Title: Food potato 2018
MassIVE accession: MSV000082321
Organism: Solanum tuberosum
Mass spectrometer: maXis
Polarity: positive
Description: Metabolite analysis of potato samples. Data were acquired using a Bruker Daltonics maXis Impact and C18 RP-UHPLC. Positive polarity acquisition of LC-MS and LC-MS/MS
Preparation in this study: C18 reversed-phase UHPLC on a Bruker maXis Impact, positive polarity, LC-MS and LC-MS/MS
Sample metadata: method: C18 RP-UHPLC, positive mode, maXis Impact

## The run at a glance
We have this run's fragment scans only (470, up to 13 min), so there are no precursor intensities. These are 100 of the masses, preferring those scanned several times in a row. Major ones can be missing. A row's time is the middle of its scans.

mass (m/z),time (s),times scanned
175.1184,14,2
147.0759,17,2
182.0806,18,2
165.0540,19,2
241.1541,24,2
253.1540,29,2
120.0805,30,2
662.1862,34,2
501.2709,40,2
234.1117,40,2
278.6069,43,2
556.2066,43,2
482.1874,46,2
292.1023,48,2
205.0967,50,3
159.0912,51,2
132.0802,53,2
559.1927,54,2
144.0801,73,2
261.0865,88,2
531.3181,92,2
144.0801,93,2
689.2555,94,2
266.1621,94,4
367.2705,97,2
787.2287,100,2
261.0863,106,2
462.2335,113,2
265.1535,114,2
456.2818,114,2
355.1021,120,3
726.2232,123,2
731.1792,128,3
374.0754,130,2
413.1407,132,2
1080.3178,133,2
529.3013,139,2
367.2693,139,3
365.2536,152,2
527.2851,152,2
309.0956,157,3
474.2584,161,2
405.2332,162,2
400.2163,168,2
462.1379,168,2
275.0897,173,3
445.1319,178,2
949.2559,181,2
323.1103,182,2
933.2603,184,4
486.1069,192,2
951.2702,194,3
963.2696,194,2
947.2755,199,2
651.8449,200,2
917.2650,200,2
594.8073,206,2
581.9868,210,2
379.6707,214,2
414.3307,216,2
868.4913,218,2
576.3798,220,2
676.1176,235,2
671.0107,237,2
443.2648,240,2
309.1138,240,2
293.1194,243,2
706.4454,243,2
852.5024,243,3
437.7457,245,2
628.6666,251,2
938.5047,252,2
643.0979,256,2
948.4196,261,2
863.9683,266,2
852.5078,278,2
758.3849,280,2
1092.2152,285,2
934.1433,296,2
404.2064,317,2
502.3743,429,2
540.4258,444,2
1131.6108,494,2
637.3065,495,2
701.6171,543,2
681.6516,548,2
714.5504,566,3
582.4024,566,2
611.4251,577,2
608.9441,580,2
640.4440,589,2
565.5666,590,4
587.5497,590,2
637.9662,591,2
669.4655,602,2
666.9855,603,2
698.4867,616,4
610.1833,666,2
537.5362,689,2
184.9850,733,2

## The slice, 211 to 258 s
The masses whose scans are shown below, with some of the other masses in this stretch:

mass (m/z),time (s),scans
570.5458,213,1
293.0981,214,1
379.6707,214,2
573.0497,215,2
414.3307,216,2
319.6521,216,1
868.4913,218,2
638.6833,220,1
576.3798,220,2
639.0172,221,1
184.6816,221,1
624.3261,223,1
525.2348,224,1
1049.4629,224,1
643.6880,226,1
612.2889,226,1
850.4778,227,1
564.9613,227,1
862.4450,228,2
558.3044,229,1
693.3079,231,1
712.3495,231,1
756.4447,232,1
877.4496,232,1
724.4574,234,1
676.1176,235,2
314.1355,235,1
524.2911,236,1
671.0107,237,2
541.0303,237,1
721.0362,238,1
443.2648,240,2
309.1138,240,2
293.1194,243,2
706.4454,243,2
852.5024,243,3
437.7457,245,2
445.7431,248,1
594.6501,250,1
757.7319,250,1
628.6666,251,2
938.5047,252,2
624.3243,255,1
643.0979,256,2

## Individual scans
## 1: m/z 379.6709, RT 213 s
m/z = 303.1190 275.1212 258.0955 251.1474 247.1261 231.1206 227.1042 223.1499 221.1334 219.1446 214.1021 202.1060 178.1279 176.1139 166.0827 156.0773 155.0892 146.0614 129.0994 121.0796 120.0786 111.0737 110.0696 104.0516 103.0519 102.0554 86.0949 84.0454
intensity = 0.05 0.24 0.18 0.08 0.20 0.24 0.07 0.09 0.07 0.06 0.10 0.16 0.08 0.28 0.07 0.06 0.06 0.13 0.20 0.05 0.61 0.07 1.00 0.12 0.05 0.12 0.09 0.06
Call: Low-mass fragments fit 102.0554 C4H8NO2+, 86.0949 C5H12N+, 84.0454 C4H6NO+. Formula: undetermined. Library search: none.

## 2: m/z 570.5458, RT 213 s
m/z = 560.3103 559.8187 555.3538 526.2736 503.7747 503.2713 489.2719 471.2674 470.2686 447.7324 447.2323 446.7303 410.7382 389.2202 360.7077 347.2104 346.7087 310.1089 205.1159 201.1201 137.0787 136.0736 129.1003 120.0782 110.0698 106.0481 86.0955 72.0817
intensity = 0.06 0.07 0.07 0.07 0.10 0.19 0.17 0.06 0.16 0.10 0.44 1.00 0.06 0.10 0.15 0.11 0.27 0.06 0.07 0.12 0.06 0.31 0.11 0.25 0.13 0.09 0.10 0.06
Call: Low-mass fragments fit 106.0481 C3H8NO3+, 86.0955 C5H12N+, 72.0817 C4H10N+. Formula: undetermined. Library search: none.

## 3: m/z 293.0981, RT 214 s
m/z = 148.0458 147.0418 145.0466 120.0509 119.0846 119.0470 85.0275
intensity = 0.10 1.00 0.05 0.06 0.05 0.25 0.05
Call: Ion formula probably C15H17O6+. A better scan would help confirm this. Some main peaks are unassigned, so the spectrum may be mixed.

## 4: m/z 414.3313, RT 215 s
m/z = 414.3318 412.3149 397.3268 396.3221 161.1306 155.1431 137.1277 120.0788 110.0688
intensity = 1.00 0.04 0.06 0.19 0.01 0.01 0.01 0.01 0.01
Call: Ion formula probably C27H44NO2+. A better scan would help confirm this. (p = 0.62).
Structure candidates for C27H43NO2 [M+H]+, most likely first:
CC1CCC2N(C1)CC1C3CC4C(CC=C5CC(O)CCC54C)C3CCC1C2(C)O 13%
CC1CCC2C(C)C3CC(O)C4=C5CCC6CC(O)CCC6(C)C5CC4C3CN2C1 5%
CC1CCC2C(C)C3CCC4=C5CCC6CC(O)CC(O)C6(C)C5CC4C3CN2C1 3%
other 79%
Assigned peaks:
414.3318 = precursor
396.3221 = C27H42NO+ (loss of H2O)
161.1306 = C12H17+
155.1431 = C10H19O+

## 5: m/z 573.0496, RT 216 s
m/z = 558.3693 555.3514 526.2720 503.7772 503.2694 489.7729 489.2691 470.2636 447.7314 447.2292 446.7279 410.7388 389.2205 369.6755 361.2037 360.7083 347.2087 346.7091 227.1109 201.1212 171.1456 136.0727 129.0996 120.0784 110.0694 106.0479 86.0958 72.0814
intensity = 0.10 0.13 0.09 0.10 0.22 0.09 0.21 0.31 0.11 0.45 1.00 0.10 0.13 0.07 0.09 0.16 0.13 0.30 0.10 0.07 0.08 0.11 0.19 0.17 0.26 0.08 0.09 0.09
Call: Low-mass fragments fit 86.0958 C5H12N+, 72.0814 C4H10N+. Formula: undetermined. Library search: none.

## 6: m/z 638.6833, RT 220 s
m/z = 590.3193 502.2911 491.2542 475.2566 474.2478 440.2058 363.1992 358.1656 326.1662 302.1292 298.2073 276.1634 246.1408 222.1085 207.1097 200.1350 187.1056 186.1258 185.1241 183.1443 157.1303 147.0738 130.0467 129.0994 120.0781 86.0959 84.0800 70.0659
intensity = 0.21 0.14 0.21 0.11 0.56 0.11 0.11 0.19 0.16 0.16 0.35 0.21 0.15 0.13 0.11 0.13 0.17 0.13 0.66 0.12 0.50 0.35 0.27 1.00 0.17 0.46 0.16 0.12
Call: Low-mass fragments fit 86.0959 C5H12N+, 84.0800 C5H10N+, 70.0659 C4H8N+. Possible markers: 86.0959 (leucine or isoleucine immonium), 84.0800 (lysine or pipecolate immonium). Formula: undetermined. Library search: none.

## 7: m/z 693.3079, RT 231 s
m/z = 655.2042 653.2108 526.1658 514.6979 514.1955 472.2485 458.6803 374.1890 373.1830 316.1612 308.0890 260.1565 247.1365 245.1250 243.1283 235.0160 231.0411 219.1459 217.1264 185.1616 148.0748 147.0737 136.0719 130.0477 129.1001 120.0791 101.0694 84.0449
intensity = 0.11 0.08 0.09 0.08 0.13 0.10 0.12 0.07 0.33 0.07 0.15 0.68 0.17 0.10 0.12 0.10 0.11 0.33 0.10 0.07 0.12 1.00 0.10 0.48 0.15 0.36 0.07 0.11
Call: Low-mass fragments fit 101.0694 C4H9N2O+, 84.0449 C4H6NO+. Formula: undetermined. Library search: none.

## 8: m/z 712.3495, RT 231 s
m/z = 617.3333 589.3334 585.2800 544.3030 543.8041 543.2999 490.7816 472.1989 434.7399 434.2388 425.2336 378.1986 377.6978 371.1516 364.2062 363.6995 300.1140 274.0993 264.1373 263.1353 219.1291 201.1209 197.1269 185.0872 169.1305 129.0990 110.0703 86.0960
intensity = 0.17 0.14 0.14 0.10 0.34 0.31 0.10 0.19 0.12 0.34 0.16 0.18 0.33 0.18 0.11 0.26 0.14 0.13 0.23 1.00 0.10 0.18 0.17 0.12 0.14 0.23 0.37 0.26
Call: Low-mass fragments fit 86.0960 C5H12N+. Possible markers: 86.0960 (leucine or isoleucine immonium). Formula: undetermined. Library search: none.

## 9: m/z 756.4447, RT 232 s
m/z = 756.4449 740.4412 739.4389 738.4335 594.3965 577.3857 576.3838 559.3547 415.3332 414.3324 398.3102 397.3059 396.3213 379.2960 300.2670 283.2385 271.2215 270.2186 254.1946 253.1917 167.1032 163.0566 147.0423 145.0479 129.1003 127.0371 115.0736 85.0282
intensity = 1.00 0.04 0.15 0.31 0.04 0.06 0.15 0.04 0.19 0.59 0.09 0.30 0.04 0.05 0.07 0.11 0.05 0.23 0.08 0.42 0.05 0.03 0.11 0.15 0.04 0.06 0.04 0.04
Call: Losses from the precursor: H2O to 738.4335, C6H12O6 to 576.3838. Low-mass fragments fit 85.0282 C4H5O2+. Formula: undetermined. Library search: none.

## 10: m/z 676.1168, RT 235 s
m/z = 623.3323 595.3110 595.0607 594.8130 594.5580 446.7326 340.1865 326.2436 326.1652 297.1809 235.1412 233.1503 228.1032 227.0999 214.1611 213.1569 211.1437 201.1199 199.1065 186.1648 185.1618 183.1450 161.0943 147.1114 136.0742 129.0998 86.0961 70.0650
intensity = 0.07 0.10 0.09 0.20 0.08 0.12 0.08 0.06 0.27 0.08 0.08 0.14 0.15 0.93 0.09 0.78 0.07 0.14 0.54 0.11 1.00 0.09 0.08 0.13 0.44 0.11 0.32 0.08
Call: Low-mass fragments fit 147.1114 C6H15N2O2+, 86.0961 C5H12N+, 70.0650 C4H8N+. Possible markers: 86.0961 (leucine or isoleucine immonium). Formula: undetermined. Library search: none.

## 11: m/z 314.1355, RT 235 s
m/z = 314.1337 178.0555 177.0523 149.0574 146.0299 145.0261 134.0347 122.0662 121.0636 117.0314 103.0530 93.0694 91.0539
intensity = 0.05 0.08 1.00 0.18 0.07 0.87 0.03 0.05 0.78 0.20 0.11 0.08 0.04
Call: The ion is C18H20NO4+. A better scan would help confirm this. Some main peaks are unassigned, so the spectrum may be mixed.

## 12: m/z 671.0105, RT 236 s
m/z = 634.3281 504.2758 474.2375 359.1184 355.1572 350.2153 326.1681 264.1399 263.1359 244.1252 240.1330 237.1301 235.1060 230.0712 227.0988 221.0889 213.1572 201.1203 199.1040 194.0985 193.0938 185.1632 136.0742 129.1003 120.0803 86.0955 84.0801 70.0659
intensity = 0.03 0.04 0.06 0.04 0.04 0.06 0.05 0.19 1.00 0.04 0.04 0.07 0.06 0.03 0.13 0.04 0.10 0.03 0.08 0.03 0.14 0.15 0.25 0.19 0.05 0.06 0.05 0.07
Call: Low-mass fragments fit 86.0955 C5H12N+, 84.0801 C5H10N+, 70.0659 C4H8N+. Formula: undetermined. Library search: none.

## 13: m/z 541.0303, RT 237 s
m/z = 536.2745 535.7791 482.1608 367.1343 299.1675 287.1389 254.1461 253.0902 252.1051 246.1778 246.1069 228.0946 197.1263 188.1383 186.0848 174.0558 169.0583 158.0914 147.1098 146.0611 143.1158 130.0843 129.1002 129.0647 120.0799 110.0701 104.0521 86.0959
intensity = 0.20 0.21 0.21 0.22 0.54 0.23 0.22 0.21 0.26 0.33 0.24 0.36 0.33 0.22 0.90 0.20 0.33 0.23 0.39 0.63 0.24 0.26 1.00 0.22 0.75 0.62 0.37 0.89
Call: Low-mass fragments fit 86.0959 C5H12N+. Possible markers: 86.0959 (leucine or isoleucine immonium). Formula: undetermined. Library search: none.

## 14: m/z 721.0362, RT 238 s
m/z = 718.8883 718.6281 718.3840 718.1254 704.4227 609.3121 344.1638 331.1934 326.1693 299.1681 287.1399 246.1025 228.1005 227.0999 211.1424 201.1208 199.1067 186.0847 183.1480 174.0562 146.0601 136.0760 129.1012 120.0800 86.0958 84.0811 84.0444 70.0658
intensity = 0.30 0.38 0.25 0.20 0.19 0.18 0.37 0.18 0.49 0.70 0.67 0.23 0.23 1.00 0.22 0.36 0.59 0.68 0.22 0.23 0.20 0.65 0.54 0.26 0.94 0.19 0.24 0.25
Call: Low-mass fragments fit 86.0958 C5H12N+, 84.0811 C5H10N+, 84.0444 C4H6NO+, 70.0658 C4H8N+. Possible markers: 86.0958 (leucine or isoleucine immonium), 84.0811 (lysine or pipecolate immonium), 84.0444 (glutamate or glutamine fragment). Formula: undetermined. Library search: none.

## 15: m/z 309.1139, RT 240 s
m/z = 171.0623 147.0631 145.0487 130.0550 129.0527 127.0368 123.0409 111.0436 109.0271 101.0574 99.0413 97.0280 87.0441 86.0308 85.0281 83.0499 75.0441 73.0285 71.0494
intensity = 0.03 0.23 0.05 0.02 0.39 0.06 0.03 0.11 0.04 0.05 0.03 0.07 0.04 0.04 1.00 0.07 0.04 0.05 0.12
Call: Ion formula probably C12H21O9+. A better scan would help confirm this. (p = 0.72).
Structure candidates for C12H22O10 [M+H-H2O]+, most likely first:
Neohesperidose, CC1OC(OC2C(O)OC(CO)C(O)C2O)C(O)C(O)C1O 23%
Robinose, CC1OC(OCC2OC(O)C(O)C(O)C2O)C(O)C(O)C1O 8%
beta-Fucp-(1->3)-Glcp, CC1OC(OC2C(O)C(O)OC(CO)C2O)C(O)C(O)C1O 4%
other 65%
Assigned peaks:
145.0487 = C6H9O4+
111.0436 = C6H7O2+
109.0271 = C6H5O2+
97.0280 = C5H5O2+
87.0441 = C4H7O2+
85.0281 = C4H5O2+
83.0499 = C5H7O+
75.0441 = C3H7O2+
73.0285 = C3H5O2+
71.0494 = C4H7O+

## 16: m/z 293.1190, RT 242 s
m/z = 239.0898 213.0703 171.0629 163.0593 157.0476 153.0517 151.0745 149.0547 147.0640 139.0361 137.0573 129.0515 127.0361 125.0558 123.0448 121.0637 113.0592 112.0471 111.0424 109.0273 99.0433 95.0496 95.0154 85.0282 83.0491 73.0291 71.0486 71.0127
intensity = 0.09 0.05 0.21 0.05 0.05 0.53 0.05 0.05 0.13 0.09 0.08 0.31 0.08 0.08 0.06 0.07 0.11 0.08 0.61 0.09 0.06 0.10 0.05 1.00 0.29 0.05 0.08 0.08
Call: Ion formula probably C12H21O8+. A better scan would help confirm this. (p = 0.74).
Assigned peaks:
239.0898 = C12H15O5+ (loss of 3 H2O)
163.0593 = C6H11O5+
157.0476 = C7H9O4+
151.0745 = C9H11O2+
147.0640 = C6H11O4+
123.0448 = C7H7O2+
121.0637 = C8H9O+
113.0592 = C6H9O2+
111.0424 = C6H7O2+
109.0273 = C6H5O2+
99.0433 = C5H7O2+
95.0496 = C6H7O+
85.0282 = C4H5O2+
83.0491 = C5H7O+
73.0291 = C3H5O2+
71.0486 = C4H7O+
71.0127 = C3H3O2+

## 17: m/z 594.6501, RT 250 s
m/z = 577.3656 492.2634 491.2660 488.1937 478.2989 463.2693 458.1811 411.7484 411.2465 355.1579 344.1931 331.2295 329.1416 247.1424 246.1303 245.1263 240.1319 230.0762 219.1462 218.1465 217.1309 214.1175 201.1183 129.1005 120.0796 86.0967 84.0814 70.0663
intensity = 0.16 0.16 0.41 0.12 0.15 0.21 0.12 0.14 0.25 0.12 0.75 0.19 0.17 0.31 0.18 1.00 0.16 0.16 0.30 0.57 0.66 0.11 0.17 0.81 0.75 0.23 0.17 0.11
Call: Low-mass fragments fit 86.0967 C5H12N+, 84.0814 C5H10N+, 70.0663 C4H8N+. Possible markers: 86.0967 (leucine or isoleucine immonium), 84.0814 (lysine or pipecolate immonium). Formula: undetermined. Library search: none.

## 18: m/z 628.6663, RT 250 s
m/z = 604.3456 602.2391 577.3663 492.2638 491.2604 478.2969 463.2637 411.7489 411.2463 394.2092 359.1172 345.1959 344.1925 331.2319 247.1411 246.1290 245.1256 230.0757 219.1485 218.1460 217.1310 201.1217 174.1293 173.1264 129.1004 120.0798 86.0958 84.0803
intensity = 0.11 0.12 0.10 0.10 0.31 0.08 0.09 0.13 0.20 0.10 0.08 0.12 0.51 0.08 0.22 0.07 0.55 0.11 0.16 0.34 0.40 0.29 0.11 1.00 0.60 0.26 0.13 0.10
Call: Low-mass fragments fit 86.0958 C5H12N+, 84.0803 C5H10N+. Formula: undetermined. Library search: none.

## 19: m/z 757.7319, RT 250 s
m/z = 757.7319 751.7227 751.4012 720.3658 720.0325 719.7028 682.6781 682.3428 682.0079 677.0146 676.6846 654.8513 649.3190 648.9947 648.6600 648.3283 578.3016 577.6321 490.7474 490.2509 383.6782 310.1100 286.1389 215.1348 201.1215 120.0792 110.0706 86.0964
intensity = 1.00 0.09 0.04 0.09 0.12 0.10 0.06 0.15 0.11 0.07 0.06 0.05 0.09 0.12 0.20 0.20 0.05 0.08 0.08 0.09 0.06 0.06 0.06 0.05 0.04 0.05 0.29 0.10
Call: Low-mass fragments fit 86.0964 C5H12N+. Possible markers: 86.0964 (leucine or isoleucine immonium). Formula: undetermined. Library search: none.

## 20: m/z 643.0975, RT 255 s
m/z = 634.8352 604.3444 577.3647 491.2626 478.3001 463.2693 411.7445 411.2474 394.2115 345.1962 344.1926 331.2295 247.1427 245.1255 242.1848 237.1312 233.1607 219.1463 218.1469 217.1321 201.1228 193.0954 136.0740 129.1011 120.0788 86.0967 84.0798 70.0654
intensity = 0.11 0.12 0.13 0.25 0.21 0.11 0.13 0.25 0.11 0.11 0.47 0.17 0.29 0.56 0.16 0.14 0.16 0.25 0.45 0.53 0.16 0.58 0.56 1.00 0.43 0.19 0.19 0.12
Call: Low-mass fragments fit 86.0967 C5H12N+, 84.0798 C5H10N+, 70.0654 C4H8N+. Possible markers: 86.0967 (leucine or isoleucine immonium), 84.0798 (lysine or pipecolate immonium). Formula: undetermined. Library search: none.

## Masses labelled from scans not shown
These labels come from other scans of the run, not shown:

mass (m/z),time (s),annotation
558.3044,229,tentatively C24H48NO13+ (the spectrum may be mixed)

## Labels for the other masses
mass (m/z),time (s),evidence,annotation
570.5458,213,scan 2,unassigned
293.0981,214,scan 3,tentatively C15H17O6+ (the spectrum may be mixed)
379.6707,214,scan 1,unassigned
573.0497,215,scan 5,unassigned
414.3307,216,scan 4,tentatively C27H44NO2+
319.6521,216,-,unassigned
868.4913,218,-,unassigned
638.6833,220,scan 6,unassigned
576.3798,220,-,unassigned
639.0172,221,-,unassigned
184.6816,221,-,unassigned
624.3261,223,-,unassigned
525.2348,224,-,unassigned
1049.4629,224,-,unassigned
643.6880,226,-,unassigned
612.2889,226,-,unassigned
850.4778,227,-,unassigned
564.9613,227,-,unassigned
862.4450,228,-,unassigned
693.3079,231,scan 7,unassigned
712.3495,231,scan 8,unassigned
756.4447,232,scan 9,unassigned
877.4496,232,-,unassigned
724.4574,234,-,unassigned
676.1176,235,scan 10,unassigned
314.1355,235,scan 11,probably C18H20NO4+ (the spectrum may be mixed)
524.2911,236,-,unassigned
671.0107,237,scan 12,unassigned
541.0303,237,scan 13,unassigned
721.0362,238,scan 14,unassigned
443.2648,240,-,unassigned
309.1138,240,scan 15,tentatively C12H21O9+
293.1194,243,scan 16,tentatively C12H21O8+
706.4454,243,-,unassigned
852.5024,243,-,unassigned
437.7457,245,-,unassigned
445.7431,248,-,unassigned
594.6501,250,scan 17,unassigned
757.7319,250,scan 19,unassigned
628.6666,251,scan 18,unassigned
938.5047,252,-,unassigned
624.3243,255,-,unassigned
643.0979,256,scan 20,unassigned